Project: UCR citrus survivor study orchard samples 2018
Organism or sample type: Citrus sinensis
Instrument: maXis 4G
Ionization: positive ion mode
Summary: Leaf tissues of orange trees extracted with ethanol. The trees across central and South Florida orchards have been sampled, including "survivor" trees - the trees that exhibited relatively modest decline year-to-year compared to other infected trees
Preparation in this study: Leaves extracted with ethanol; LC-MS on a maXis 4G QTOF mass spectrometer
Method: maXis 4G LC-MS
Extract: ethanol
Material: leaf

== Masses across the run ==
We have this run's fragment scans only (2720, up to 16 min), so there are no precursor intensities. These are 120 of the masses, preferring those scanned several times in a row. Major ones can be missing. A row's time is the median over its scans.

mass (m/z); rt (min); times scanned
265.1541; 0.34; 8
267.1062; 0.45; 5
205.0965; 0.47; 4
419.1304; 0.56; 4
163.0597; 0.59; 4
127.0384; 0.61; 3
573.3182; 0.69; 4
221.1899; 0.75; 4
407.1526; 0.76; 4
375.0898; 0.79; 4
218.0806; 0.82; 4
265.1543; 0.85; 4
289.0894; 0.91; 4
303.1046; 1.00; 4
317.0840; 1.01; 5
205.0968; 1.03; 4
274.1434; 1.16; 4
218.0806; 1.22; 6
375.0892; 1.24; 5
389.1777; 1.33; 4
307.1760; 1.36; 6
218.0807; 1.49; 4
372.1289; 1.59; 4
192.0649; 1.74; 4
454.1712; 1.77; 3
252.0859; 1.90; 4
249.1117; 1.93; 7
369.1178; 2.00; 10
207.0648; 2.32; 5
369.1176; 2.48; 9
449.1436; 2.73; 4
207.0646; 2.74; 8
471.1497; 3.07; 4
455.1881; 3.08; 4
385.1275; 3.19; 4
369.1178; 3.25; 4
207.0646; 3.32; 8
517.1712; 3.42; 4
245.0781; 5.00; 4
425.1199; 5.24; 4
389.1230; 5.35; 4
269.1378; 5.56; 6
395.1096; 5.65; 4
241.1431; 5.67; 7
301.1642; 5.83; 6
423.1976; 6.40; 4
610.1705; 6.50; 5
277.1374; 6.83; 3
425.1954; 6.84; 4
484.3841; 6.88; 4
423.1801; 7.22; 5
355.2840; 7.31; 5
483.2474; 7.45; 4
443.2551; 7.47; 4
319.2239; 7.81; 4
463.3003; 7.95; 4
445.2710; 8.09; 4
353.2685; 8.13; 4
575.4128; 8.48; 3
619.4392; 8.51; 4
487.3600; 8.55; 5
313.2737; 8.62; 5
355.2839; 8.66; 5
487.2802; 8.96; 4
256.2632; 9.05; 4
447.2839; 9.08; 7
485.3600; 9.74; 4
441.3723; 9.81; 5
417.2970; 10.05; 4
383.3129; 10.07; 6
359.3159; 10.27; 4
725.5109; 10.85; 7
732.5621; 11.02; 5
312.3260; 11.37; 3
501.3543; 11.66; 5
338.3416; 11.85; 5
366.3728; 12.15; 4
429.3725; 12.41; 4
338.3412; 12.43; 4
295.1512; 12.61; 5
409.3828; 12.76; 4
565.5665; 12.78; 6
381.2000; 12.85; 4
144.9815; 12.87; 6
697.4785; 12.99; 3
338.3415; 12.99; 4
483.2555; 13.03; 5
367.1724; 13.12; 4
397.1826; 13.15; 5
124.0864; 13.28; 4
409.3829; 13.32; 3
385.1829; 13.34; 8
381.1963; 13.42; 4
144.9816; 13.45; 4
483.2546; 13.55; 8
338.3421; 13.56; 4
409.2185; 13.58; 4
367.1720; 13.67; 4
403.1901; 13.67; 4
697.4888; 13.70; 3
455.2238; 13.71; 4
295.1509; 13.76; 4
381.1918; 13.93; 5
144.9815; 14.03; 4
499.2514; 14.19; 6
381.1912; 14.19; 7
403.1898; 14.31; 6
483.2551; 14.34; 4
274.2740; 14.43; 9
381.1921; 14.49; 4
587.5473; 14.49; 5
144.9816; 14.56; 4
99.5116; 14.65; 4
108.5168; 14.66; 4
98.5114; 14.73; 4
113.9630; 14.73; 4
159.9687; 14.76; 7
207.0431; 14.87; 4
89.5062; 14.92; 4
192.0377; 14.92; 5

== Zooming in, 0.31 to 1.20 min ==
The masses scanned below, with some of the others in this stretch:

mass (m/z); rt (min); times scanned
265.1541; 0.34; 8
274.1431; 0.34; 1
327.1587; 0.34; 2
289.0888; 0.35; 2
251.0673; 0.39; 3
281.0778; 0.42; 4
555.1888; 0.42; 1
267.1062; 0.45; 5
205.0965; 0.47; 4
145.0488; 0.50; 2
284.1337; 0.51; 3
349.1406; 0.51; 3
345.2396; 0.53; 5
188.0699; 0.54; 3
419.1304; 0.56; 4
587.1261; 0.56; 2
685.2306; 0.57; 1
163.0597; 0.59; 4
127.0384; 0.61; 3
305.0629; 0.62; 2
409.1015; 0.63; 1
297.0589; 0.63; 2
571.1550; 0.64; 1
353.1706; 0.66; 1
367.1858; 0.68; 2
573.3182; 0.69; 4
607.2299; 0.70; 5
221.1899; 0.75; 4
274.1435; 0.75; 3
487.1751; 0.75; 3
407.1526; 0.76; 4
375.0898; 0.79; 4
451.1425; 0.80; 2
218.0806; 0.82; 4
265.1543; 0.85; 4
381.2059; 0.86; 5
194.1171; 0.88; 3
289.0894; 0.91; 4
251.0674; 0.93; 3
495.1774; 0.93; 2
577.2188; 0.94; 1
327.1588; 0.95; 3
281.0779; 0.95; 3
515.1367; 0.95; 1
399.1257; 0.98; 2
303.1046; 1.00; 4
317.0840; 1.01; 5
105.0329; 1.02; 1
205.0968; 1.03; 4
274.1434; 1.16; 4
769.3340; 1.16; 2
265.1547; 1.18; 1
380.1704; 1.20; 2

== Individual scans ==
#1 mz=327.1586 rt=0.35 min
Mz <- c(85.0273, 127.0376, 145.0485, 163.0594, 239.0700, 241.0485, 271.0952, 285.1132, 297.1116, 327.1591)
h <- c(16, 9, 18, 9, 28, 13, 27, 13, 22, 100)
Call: Mass differences fit C4H8 to 271.0952. Candidate ion formulas, none certain: C20H23O4+ 0.86. Under C20H23O4+: peaks explained: 271.0952 C16H15O4+, 239.0700 C15H11O3+. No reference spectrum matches.

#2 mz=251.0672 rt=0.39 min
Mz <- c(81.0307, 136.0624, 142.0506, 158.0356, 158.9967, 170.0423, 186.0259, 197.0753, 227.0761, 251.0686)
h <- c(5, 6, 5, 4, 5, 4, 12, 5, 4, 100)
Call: No formula scored well. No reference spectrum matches.

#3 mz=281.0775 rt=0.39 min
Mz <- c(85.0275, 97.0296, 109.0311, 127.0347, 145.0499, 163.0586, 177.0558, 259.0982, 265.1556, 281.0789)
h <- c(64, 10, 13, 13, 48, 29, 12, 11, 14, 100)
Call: Ion formula probably C15H14NaO4+. A better scan would help confirm this.

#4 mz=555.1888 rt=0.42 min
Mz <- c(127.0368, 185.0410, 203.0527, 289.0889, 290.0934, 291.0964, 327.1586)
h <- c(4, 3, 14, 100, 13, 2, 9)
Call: Ion formula probably C20H36NaO16+. (p = 0.78)

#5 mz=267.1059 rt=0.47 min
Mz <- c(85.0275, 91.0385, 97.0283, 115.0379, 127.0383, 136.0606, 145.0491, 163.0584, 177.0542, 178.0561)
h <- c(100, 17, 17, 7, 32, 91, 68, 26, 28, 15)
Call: Ion formula probably C10H19O8+. (p = 0.57)

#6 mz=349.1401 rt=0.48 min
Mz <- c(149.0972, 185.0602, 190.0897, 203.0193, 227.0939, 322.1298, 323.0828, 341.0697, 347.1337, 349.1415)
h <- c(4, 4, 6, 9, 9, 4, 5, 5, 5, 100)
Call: Ion formula C20H22NaO4+; adduct and structure open. Another ion of the same compound would help confirm this.

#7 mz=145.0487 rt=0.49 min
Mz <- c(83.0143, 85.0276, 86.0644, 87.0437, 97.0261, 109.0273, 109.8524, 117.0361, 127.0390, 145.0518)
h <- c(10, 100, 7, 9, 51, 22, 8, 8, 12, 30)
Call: Mass differences fit H2O to 127.0390, 2 H2O to 109.0273, C2H4O2 to 85.0276. Ion formula C6H9O4+; adduct and structure open. A better scan would help confirm this. (p = 0.96)

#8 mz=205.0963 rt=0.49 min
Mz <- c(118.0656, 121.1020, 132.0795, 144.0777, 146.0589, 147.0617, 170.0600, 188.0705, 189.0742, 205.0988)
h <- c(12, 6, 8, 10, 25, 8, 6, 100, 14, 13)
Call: Fragment formulas: 188.0705 C11H10NO2+, 146.0589 C9H8NO+, 118.0656 C8H8N+. [M+H]+ of C11H12N2O2, probably Tryptophan, NC(Cc1c[nH]c2ccccc12)C(=O)O. (p = 0.81). Likely class: Indoles and derivatives.
Ranked candidates for C11H12N2O2 [M+H]+:
Tryptophan, NC(Cc1c[nH]c2ccccc12)C(=O)O 81%
not listed 19%

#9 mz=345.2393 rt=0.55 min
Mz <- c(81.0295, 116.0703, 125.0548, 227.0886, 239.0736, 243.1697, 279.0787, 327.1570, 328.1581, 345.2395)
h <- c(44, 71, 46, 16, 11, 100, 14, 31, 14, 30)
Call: Ion formula probably C20H34NaO3+. A better scan would help confirm this. Much of the strong signal is not assigned to this ion.

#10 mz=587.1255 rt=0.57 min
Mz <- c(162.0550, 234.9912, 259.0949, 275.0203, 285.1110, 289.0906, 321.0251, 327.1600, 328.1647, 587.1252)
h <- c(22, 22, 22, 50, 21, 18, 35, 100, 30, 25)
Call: No formula scored well. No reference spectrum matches.

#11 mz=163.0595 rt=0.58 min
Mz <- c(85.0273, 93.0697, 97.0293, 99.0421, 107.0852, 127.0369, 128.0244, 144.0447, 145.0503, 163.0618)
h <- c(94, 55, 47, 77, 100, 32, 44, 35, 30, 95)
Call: Ion formula C6H11O5+; adduct and structure open. A better scan would help confirm this.

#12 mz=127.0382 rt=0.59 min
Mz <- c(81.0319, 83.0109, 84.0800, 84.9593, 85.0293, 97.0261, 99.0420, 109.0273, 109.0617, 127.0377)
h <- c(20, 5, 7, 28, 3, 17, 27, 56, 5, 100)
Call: Mass differences fit H2O to 109.0273, CO to 99.0420, CH2O2 to 81.0319. No formula scored well. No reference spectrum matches.

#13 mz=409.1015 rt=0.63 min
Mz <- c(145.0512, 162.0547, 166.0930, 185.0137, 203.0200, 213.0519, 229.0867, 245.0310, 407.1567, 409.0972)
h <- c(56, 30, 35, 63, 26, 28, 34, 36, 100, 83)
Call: No formula scored well. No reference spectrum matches.

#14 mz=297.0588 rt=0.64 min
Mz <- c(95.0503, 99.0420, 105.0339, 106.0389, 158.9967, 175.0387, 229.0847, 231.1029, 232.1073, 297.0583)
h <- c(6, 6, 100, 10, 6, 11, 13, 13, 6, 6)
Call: Ion formula probably C13H13O8+. A better scan would help confirm this. (p = 0.79)

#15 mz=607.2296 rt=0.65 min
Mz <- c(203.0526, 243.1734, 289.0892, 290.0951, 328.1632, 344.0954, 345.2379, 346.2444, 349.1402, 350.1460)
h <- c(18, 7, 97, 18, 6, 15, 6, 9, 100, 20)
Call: C35H36NaO8+; most likely C35H36O8 as [M+Na]+. No structure assigned. (p = 0.81)

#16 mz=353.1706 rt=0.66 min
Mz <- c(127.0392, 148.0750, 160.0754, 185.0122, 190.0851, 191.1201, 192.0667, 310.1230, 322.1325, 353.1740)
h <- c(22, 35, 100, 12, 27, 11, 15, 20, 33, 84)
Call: Low-mass fragments fit 127.0392 C6H7O3+. No formula scored well. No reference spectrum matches.

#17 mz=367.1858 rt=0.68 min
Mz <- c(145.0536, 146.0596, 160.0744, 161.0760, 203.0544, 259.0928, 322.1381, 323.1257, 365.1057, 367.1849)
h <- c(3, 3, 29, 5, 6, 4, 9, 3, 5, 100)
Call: Ion formula probably C18H27N2O6+. A better scan would help confirm this. (p = 0.81).
Ranked candidates for C18H26N2O6 [M+H]+:
CN(C)CCc1c[nH]c2cccc(OC3(CO)OC(CO)C(O)C3O)c12 6%
CN(C)CCc1c[nH]c2ccc(OC3OC(CO)C(O)C(O)C3O)cc12 5%
not listed 89%

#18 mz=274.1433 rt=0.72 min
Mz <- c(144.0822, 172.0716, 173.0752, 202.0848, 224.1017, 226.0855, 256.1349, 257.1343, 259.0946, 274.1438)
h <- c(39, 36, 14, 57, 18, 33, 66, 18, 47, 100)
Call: C16H20NO3+; most likely C16H19NO3 as [M+H]+. No structure assigned.

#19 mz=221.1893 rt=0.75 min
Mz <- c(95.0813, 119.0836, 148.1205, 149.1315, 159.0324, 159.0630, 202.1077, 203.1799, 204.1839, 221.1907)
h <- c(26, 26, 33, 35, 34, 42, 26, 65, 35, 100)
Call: Low-mass fragments fit 149.1315 C11H17+. No formula scored well. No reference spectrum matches.

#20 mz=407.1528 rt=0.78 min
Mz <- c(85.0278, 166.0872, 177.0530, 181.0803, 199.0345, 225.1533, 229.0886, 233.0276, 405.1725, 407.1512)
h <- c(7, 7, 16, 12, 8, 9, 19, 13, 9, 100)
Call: Low-mass fragments fit 85.0278 C4H5O2+. No formula scored well. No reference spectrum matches.

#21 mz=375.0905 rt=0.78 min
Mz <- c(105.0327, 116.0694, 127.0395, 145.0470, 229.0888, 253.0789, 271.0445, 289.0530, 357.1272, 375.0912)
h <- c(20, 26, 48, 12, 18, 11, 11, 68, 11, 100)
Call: Ion formula probably C15H19O11+. A better scan would help confirm this.

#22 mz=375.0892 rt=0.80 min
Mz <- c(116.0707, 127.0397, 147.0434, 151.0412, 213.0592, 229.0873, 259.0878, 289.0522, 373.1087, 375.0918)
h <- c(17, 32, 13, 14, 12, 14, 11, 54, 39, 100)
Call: Ion formula probably C15H19O11+. A better scan would help confirm this.

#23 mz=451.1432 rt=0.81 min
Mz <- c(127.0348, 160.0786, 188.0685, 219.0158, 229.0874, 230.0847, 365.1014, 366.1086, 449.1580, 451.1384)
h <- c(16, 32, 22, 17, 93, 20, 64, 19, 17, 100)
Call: Candidate ion formulas, none certain: C23H23N4O4S+ 0.08. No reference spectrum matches.

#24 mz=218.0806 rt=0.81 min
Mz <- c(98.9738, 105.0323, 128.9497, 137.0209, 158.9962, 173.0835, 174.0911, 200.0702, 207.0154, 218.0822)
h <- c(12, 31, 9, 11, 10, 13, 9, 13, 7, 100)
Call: Mass differences fit H2O to 200.0702, CO2 to 174.0911. Candidate ion formulas, none certain: C12H12NO3+ 0.86. The first would be C12H11NO3 as [M+H]+. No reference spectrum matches.

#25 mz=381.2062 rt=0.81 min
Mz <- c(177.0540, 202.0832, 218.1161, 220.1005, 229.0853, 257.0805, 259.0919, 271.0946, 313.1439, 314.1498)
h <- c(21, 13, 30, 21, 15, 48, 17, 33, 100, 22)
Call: Mass differences fit C5H8 to 313.1439. Ion formula probably C24H29O4+. A better scan would help confirm this. (p = 0.80)

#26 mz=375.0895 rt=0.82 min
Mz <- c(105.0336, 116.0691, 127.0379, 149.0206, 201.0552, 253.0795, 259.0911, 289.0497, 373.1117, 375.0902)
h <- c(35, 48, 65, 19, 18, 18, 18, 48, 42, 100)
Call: Low-mass fragments fit 116.0691 C5H10NO2+. No formula scored well. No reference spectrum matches.

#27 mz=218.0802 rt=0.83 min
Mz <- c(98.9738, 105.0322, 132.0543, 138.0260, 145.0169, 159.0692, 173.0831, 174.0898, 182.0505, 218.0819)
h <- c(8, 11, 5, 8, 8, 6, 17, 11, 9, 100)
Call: Mass differences fit CO2 to 174.0898. Assigned product ions: 174.0898 C11H12NO+, 105.0322 C7H5O+. Ion formula probably C12H12NO3+.

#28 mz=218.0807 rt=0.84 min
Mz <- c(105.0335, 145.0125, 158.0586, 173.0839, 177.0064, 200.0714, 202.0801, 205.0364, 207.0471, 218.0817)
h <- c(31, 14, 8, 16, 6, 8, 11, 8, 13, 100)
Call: Mass differences fit C2H4O2 to 158.0586. C12H12NO3+; most likely C12H11NO3 as [M+H]+. No structure assigned.

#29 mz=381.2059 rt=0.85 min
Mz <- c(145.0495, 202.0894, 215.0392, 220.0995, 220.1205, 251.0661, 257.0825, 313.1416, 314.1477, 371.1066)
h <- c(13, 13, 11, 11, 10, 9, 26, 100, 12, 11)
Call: Mass differences fit C5H8 to 313.1416. Ion formula probably C24H29O4+. A better scan would help confirm this. (p = 0.81)

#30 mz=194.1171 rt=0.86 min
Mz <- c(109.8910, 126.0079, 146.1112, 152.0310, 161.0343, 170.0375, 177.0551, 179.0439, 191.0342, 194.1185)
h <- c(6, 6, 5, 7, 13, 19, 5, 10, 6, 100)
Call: No formula scored well. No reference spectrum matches.

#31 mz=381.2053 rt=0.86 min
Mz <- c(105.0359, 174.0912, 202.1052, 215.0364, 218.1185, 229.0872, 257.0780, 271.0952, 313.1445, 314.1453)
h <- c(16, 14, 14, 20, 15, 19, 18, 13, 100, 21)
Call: Ion formula probably C24H29O4+. A better scan would help confirm this.

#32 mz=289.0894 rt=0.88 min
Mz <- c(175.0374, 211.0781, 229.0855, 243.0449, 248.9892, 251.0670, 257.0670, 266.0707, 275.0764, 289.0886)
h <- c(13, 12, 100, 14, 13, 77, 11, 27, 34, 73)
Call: No formula scored well. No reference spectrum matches.

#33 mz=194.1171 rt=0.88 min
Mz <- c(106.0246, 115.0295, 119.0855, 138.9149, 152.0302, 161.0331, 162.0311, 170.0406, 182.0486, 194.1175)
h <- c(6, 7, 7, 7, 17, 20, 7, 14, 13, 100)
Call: Mass differences fit C2H5NO2 to 119.0855. Ion formula probably C11H16NO2+.

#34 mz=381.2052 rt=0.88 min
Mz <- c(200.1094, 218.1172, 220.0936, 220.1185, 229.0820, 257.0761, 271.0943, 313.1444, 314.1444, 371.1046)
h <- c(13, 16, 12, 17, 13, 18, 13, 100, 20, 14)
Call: Ion formula probably C24H29O4+. A better scan would help confirm this.

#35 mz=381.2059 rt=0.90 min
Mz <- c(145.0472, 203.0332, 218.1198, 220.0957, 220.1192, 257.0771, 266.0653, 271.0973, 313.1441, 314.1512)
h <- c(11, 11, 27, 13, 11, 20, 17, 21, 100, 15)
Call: Mass differences fit C5H8 to 313.1441. Ion formula probably C24H29O4+. A better scan would help confirm this. (p = 0.75)

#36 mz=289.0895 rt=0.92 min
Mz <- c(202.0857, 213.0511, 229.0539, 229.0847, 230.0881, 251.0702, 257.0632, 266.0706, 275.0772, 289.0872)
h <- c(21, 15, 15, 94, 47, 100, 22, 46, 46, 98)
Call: Mass differences fit CH4O to 257.0632. No formula scored well. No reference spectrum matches.

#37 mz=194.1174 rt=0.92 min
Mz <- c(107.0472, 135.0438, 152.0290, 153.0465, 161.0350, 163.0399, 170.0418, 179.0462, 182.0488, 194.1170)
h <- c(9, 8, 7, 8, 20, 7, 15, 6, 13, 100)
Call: Mass differences fit C3H9N to 135.0438. C11H16NO2+; most likely C11H15NO2 as [M+H]+. No structure assigned.

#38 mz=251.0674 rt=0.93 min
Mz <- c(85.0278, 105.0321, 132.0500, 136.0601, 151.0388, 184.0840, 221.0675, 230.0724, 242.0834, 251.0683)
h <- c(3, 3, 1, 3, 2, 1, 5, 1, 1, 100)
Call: Ion formula probably C14H12NaO3+. Another ion of the same compound would help confirm this.

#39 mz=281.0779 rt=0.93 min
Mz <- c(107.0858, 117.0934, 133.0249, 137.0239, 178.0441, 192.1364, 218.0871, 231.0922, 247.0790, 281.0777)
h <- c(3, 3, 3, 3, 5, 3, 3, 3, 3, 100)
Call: Ion formula probably C15H14NaO4+. A better scan would help confirm this.

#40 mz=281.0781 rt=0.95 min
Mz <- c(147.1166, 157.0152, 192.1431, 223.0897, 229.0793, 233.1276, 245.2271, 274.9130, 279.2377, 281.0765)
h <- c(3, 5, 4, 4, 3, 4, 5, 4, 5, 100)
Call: Ion formula probably C15H14NaO4+. A better scan would help confirm this.

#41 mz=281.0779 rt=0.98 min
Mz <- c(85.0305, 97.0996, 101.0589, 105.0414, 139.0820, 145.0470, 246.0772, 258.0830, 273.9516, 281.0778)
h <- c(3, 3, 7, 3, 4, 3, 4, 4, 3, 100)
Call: Low-mass fragments fit 97.0996 C7H13+. No formula scored well. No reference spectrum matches.

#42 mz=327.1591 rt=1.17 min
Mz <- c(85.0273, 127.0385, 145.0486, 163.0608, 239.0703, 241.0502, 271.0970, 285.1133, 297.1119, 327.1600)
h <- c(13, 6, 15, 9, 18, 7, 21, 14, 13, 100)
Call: Mass differences fit C4H8 to 271.0970. Candidate ion formulas, none certain: C20H23O4+ 0.82. Under C20H23O4+: fragments: 271.0970 C16H15O4+, 239.0703 C15H11O3+. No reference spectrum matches.

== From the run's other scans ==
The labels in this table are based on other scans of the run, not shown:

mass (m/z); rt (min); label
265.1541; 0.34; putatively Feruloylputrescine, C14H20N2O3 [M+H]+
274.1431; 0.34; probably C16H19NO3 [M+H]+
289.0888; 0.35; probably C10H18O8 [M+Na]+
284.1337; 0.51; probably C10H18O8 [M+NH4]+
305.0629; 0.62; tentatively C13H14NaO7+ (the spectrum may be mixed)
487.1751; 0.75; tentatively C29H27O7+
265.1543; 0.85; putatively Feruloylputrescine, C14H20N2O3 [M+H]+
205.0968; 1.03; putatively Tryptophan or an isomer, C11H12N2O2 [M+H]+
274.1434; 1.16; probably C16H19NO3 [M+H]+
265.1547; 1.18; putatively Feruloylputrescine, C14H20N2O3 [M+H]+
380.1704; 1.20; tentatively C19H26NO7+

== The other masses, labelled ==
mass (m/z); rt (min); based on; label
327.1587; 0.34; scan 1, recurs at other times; not assigned (perhaps background, or a peak's tail)
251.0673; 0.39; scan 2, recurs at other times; not assigned (perhaps background, or a peak's tail)
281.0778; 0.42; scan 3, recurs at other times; tentatively C15H14NaO4+ (perhaps background, or a peak's tail)
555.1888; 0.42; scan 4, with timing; probably [2M+Na]+ of the molecule that gives 289.0888 (C10H18O8)
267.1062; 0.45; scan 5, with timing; probably [M+H]+ of the molecule that gives 284.1337 (C10H18O8)
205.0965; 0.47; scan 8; likely Tryptophan, C11H12N2O2 [M+H]+
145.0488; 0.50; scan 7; probably C6H9O4+
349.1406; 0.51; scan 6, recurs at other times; probably C20H22NaO4+ (perhaps background, or a peak's tail)
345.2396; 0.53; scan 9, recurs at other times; tentatively C20H34NaO3+ (the spectrum may be mixed) (perhaps background, or a peak's tail)
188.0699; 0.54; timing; probably [M+H-NH3]+ of the molecule that gives 205.0965 (likely Tryptophan)
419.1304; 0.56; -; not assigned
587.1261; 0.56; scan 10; not assigned
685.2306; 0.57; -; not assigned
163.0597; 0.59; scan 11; probably C6H11O5+
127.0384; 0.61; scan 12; not assigned
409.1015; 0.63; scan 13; not assigned
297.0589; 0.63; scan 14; tentatively C13H13O8+
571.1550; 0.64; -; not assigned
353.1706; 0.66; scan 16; not assigned
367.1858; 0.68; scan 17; tentatively C18H27N2O6+
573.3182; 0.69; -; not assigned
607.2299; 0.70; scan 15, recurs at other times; probably C35H36O8 [M+Na]+ (perhaps background, or a peak's tail)
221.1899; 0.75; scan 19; not assigned
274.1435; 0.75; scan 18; probably C16H19NO3 [M+H]+
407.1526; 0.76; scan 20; not assigned
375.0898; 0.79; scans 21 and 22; tentatively C15H19O11+
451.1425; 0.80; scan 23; not assigned
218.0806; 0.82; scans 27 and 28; probably C12H11NO3 [M+H]+
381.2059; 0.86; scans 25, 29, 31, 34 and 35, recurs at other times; tentatively C24H29O4+ (perhaps background, or a peak's tail)
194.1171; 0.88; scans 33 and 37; probably C11H15NO2 [M+H]+
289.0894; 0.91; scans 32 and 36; not assigned
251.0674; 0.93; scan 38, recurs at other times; tentatively C14H12NaO3+ (perhaps background, or a peak's tail)
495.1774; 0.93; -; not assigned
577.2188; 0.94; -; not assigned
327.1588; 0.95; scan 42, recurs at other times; not assigned (perhaps background, or a peak's tail)
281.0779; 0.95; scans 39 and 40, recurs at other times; tentatively C15H14NaO4+ (perhaps background, or a peak's tail)
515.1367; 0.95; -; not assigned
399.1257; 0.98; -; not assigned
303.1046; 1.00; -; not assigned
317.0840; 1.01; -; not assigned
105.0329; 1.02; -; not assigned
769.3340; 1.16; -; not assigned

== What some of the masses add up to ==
- At 0.35 min, 2 masses probably come from one molecule, C10H18O8: 289.0888 [M+Na]+ and 555.1888 [2M+Na]+.
- At 0.47 min, 2 masses probably come from one molecule, likely Tryptophan (C11H12N2O2): 205.0965 [M+H]+ and 188.0699 [M+H-NH3]+.
- At 0.51 min, 2 masses probably come from one molecule, C10H18O8: 284.1337 [M+NH4]+ and 267.1062 [M+H]+.